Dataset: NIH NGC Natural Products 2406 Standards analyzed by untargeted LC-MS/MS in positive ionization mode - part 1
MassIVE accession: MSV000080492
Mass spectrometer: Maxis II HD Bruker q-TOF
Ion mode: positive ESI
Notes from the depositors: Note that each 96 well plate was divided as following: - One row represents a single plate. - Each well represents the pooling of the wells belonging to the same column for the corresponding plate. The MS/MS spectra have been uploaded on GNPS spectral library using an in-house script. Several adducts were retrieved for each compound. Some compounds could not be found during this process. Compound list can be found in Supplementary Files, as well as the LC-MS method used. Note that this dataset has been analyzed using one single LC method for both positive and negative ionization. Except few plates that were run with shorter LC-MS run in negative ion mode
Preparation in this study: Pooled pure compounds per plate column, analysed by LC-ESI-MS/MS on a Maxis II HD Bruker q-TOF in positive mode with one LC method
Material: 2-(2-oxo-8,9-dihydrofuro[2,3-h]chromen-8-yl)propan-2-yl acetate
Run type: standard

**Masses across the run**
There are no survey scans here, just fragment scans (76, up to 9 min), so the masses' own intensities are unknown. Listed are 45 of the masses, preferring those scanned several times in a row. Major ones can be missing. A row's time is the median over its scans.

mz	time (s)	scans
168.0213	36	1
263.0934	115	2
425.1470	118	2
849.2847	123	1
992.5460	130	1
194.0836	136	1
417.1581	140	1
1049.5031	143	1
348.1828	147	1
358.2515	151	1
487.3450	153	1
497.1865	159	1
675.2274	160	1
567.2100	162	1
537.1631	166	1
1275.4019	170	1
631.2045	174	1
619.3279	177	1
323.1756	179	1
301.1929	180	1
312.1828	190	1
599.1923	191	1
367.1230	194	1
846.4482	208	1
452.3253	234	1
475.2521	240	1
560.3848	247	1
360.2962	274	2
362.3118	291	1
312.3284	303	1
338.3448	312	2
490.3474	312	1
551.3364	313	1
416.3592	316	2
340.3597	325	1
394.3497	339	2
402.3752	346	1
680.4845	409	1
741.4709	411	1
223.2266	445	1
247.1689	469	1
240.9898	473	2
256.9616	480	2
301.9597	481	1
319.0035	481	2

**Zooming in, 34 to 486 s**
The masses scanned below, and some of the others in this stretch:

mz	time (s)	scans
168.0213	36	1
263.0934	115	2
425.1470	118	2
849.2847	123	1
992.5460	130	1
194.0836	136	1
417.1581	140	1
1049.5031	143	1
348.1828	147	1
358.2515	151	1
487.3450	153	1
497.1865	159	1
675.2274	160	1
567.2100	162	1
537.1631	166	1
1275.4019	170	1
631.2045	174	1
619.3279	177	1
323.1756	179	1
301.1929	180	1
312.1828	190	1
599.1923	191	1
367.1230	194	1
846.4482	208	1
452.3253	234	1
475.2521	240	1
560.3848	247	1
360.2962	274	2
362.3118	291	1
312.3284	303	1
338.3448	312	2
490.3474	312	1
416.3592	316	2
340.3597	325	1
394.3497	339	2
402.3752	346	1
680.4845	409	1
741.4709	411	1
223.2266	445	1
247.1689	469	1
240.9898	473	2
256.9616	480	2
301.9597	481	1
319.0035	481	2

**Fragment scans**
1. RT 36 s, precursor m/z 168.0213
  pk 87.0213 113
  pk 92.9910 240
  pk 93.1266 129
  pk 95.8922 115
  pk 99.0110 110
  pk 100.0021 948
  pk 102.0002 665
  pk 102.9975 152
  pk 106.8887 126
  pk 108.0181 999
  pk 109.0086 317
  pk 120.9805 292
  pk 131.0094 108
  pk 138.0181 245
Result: Likely magnesium adduct ion: MgC5H8N2OS+. Confidence 0.67.

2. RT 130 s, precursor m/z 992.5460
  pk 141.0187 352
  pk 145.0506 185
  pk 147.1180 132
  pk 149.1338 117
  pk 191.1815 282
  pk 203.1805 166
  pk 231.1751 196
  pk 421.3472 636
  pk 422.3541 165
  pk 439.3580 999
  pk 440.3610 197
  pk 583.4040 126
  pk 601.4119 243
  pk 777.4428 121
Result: C48H82NO20+; most likely C48H78O20 as [M+NH4]+. No structure assigned. Confidence 0.74.
Assigned peaks:
  141.0187: C6H5O4+
  145.0506: C6H9O4+
  147.1180: C11H15+
  149.1338: C11H17+
  191.1815: C14H23+
  203.1805: C15H23+
  231.1751: C16H23O+
  421.3472: C30H45O+
  439.3580: C30H47O2+
  777.4428: C35H69O18+

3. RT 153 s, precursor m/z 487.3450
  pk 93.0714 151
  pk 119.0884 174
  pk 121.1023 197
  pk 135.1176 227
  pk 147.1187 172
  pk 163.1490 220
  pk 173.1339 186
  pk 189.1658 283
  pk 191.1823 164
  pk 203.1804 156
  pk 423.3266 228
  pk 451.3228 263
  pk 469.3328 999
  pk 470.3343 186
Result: C30H47O5+; most likely C30H46O5 as [M+H]+. No structure assigned. Confidence 0.88.
Assigned peaks:
  93.0714: C7H9+
  121.1023: C9H13+
  135.1176: C10H15+
  147.1187: C11H15+
  163.1490: C12H19+
  173.1339: C13H17+
  189.1658: C14H21+
  203.1804: C15H23+
  423.3266: C29H43O2+ (CH2O2 + H2O lost)
  451.3228: C30H43O3+ (2 H2O lost)
  469.3328: C30H45O4+ (H2O lost)
Structure candidates for C30H46O5 [M+H]+, most likely first:
  CC1(C(=O)O)CCC2(C(=O)O)CCC3(C)C(=CCC4C5(C)CCC(O)C(C)(C)C5CCC43C)C2C1, p=0.07
  C=C(C(=O)O)C1CCC2(C(=O)O)CCC3(C)C(CCC4C5(C)CCC(O)C(C)(C)C5CCC43C)C12, p=0.03
  Quinovic acid, CC1CCC2(C(=O)O)CCC3(C(=O)O)C(=CCC4C5(C)CCC(O)C(C)(C)C5CCC43C)C2C1C, p=0.03
  something else, p=0.87

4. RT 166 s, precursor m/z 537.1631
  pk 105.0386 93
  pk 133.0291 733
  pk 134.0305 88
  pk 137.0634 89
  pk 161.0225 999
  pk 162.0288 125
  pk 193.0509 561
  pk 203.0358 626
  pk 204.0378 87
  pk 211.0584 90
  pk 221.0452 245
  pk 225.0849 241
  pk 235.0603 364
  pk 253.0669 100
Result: Best ion formula, uncertain: C25H29O13+. Confidence 0.77.
Assigned peaks:
  133.0291: C8H5O2+
  161.0225: C9H5O3+
  193.0509: C10H9O4+
  203.0358: C11H7O4+
  211.0584: C10H11O5+
  221.0452: C11H9O5+
  235.0603: C12H11O5+

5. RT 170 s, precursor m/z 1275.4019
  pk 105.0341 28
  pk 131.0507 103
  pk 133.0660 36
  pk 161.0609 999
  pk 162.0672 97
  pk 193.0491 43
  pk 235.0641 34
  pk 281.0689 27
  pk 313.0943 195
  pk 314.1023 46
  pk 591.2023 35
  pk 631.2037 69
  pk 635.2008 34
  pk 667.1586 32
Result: Best ion formula, uncertain: C58H71N2O30+. This ion alone may not settle the call. Confidence 0.67.
Assigned peaks:
  131.0507: C9H7O+
  161.0609: C10H9O2+
  193.0491: C10H9O4+
  314.1023: C17H16NO5+

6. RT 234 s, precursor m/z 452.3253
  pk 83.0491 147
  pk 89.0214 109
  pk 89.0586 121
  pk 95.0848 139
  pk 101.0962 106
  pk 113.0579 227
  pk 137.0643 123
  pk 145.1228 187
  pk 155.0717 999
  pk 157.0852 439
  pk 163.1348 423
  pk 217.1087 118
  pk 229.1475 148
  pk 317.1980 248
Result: The ion is C22H46NO8+. This scan alone may not settle the call. Confidence 0.90.
Assigned peaks:
  83.0491: C5H7O+
  89.0586: C4H9O2+
  95.0848: C7H11+
  101.0962: C6H13O+
  113.0579: C6H9O2+
  145.1228: C8H17O2+
  155.0717: C8H11O3+
  157.0852: C8H13O3+
  217.1087: C10H17O5+

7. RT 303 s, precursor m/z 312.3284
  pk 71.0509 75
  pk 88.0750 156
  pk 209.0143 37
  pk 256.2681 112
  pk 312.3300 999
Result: Best ion formula, uncertain: C20H42NO+. Confidence 0.59.
Assigned peaks:
  71.0509: C4H7O+
  88.0750: C4H10NO+

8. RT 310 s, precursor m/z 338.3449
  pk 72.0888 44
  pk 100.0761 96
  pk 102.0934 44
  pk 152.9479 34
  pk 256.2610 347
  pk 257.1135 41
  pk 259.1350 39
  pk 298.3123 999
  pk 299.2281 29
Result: [M+H]+ of C22H43NO; a weak lead is N-cyclohexylhexadecanamide, CCCCCCCCCCCCCCCC(=O)NC1CCCCC1 or something close to it. Confidence 0.68. Likely class: Fatty Acyls. This scan alone may not settle the call.
Assigned peaks:
  100.0761: C5H10NO+
  256.2610: C16H34NO+ (C6H10 lost)
  298.3123: C19H40NO+ (C3H4 lost)

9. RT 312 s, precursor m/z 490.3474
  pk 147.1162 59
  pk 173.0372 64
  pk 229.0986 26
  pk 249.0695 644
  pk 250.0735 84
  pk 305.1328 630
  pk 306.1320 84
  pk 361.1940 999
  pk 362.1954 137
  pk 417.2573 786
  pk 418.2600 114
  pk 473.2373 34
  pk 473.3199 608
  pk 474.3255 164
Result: Best ion formula, uncertain: C29H49NO3P+. Confidence 0.78. Likely class: Benzene and substituted derivatives.
Assigned peaks:
  147.1162: C11H15+
  305.1328: C17H22O3P+
  361.1940: C21H30O3P+
  417.2573: C25H38O3P+ (C4H11N lost)
  473.3199: C29H46O3P+ (NH3 lost)

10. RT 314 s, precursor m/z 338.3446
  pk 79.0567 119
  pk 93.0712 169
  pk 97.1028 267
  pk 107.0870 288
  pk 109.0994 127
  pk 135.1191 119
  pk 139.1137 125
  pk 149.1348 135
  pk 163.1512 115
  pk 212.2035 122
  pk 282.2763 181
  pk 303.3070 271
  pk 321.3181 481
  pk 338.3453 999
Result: Tentatively the lipid FA 22:1 amide (C22H43NO, [M+H]+). Confidence 0.56.
Assigned peaks:
  93.0712: C7H9+
  97.1028: C7H13+
  107.0870: C8H11+
  109.0994: C8H13+
  282.2763: C18H36NO+ (C4H8 lost)
  303.3070: C22H39+ (H2O + NH3 lost)
  321.3181: C22H41O+ (NH3 lost)
  338.3453: C22H44NO+ precursor

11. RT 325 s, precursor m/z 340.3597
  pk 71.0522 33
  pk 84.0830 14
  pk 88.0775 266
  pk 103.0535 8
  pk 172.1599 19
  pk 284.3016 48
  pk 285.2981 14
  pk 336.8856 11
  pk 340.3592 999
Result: C22H46NO+; most likely C22H45NO as [M+H]+. No structure assigned. This scan alone may not settle the call. Confidence 0.85.
Assigned peaks:
  88.0775: C4H10NO+
  340.3592: C22H46NO+ precursor
Structure candidates for C22H45NO [M+H]+, most likely first:
  N-octadecylbutanamide, CCCCCCCCCCCCCCCCCCNC(=O)CCC, p=0.38
  2-methyl-N-octadecylpropanamide, CCCCCCCCCCCCCCCCCCNC(=O)C(C)C, p=0.04
  something else, p=0.58

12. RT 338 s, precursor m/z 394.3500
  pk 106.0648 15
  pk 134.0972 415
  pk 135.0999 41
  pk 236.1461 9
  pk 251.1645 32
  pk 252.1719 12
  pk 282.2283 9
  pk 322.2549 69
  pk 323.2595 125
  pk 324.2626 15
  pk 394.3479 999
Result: Tentatively DODPA, CC(C)(C)CC(C)(C)c1ccc(Nc2ccc(C(C)(C)CC(C)(C)C)cc2)cc1 (C28H43N, [M+H]+). Confidence 0.70. Likely class: Benzene and substituted derivatives.
Assigned peaks:
  134.0972: C9H12N+
  322.2549: C23H32N+ (C5H12 lost)
  394.3479: C28H44N+ precursor
Structure candidates for C28H43N [M+H]+, most likely first:
  DODPA, CC(C)(C)CC(C)(C)c1ccc(Nc2ccc(C(C)(C)CC(C)(C)C)cc2)cc1, p=0.70
  CCCCCC(C)(C)c1ccc(Nc2ccc(C(C)(C)CCCCC)cc2)cc1, p=0.12
  CCC(C)(C)C(C)(C)c1ccc(Nc2ccc(C(C)(C)C(C)(C)CC)cc2)cc1, p=0.04
  something else, p=0.14

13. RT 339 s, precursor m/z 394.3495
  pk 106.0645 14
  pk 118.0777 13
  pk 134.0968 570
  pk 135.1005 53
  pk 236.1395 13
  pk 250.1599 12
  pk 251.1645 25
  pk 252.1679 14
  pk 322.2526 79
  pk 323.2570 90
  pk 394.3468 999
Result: Tentatively DODPA, CC(C)(C)CC(C)(C)c1ccc(Nc2ccc(C(C)(C)CC(C)(C)C)cc2)cc1 (C28H43N, [M+H]+). Confidence 0.70. Likely class: Benzene and substituted derivatives.
Assigned peaks:
  134.0968: C9H12N+
  322.2526: C23H32N+ (C5H12 lost)
  394.3468: C28H44N+ precursor
Structure candidates for C28H43N [M+H]+, most likely first:
  DODPA, CC(C)(C)CC(C)(C)c1ccc(Nc2ccc(C(C)(C)CC(C)(C)C)cc2)cc1, p=0.70
  CCCCCC(C)(C)c1ccc(Nc2ccc(C(C)(C)CCCCC)cc2)cc1, p=0.12
  CCC(C)(C)C(C)(C)c1ccc(Nc2ccc(C(C)(C)C(C)(C)CC)cc2)cc1, p=0.04
  something else, p=0.14

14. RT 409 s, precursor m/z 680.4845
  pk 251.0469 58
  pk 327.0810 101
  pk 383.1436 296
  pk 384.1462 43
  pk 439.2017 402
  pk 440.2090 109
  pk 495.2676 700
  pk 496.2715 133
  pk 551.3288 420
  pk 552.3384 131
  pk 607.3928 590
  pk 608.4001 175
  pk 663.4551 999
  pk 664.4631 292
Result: [M+NH4]+ of C42H63O4P, probably Tris(2,4-di-tert-butylphenyl)phosphate, CC(C)(C)c1ccc(OP(=O)(Oc2ccc(C(C)(C)C)cc2C(C)(C)C)Oc2ccc(C(C)(C)C)cc2C(C)(C)C)c(C(C)(C)C)c1. Confidence 0.85. Likely class: Organic phosphoric acids and derivatives.
Assigned peaks:
  383.1436: C22H24O4P+
  439.2017: C26H32O4P+
  495.2676: C30H40O4P+
  551.3288: C34H48O4P+
  607.3928: C38H56O4P+ (C4H11N lost)
  663.4551: C42H64O4P+ (NH3 lost)
Structure candidates for C42H63O4P [M+NH4]+, most likely first:
  Tris(2,4-di-tert-butylphenyl)phosphate, CC(C)(C)c1ccc(OP(=O)(Oc2ccc(C(C)(C)C)cc2C(C)(C)C)Oc2ccc(C(C)(C)C)cc2C(C)(C)C)c(C(C)(C)C)c1, p=0.85
  something else, p=0.15

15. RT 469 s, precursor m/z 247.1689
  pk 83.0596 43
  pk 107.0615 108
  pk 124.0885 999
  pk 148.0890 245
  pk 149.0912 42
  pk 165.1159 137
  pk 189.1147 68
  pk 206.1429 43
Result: Best ion formula, uncertain: C12H19N6+. Confidence 0.74.
Assigned peaks:
  83.0596: C4H7N2+
  107.0615: C6H7N2+
  124.0885: C6H10N3+
  189.1147: C10H13N4+ (C2H6N2 lost)

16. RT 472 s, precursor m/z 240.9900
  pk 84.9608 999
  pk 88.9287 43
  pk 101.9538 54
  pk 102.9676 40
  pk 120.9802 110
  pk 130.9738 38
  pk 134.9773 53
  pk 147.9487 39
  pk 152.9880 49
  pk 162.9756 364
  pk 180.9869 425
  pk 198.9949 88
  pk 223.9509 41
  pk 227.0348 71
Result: Likely inorganic or metal-containing ion. Confidence 0.80.

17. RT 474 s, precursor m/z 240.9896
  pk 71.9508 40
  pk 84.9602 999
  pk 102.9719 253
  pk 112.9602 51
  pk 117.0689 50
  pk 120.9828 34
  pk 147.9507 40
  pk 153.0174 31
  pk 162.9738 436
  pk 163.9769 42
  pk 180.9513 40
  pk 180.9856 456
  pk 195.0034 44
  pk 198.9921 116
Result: Likely inorganic or metal-containing ion. Confidence 0.80.

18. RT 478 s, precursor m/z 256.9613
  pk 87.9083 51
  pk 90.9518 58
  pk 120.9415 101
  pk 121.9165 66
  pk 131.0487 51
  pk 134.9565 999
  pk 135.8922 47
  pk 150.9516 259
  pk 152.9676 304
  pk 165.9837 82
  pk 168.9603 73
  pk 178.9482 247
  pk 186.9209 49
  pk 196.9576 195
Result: Likely inorganic or metal-containing ion. Confidence 0.80.

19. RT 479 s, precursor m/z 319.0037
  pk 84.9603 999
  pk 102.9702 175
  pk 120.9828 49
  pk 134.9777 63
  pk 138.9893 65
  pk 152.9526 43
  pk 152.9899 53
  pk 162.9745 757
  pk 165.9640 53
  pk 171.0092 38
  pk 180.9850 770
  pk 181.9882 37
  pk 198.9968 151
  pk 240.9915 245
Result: Likely inorganic or metal-containing ion. Confidence 0.80.

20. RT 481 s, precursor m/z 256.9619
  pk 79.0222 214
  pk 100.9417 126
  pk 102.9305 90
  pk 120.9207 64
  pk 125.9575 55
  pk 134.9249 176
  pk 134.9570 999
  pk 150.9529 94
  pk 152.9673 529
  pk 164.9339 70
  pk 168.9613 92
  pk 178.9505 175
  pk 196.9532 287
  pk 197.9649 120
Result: Likely inorganic or metal-containing ion. Confidence 0.80.

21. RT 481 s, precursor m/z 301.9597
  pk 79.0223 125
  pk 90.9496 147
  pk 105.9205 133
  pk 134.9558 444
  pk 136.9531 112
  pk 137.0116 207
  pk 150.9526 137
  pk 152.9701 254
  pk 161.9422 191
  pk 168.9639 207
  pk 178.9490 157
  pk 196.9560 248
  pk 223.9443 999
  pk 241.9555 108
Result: Likely inorganic or metal-containing ion. Confidence 0.80.

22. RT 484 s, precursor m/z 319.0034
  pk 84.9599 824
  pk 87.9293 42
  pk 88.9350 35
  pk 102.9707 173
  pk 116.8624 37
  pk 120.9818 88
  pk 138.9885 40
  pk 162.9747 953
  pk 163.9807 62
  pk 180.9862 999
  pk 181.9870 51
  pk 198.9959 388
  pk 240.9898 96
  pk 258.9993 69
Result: Likely inorganic or metal-containing ion. Confidence 0.80.

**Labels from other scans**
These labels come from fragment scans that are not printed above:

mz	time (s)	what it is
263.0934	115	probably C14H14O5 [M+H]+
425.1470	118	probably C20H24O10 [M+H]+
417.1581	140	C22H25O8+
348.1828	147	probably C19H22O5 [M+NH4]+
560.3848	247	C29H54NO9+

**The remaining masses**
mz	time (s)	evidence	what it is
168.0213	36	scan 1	probably a magnesium adduct ion
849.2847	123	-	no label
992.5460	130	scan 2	probably C48H78O20 [M+NH4]+
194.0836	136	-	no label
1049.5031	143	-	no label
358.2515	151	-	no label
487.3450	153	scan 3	probably C30H46O5 [M+H]+
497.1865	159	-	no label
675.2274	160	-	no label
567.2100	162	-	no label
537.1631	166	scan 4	tentatively C25H29O13+
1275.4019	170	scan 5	tentatively C58H71N2O30+
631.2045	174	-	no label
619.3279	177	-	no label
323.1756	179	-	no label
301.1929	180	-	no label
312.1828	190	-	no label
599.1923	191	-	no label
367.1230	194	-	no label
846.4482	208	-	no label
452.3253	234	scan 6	probably C22H46NO8+
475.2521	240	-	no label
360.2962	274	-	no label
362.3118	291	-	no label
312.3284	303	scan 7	tentatively C20H42NO+
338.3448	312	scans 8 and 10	tentatively N-cyclohexylhexadecanamide or an isomer, C22H43NO [M+H]+, usually a lab contaminant
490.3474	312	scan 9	tentatively C29H49NO3P+
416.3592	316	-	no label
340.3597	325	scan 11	probably C22H45NO [M+H]+
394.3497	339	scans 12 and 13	tentatively DODPA, C28H43N [M+H]+, usually a lab contaminant
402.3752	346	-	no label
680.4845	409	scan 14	likely Tris(2,4-di-tert-butylphenyl)phosphate, C42H63O4P [M+NH4]+, usually a lab contaminant
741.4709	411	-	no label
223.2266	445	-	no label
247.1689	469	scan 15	tentatively C12H19N6+
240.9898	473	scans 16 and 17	probably an inorganic or metal-containing ion
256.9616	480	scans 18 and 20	probably an inorganic or metal-containing ion
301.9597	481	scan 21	probably an inorganic or metal-containing ion
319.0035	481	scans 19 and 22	probably an inorganic or metal-containing ion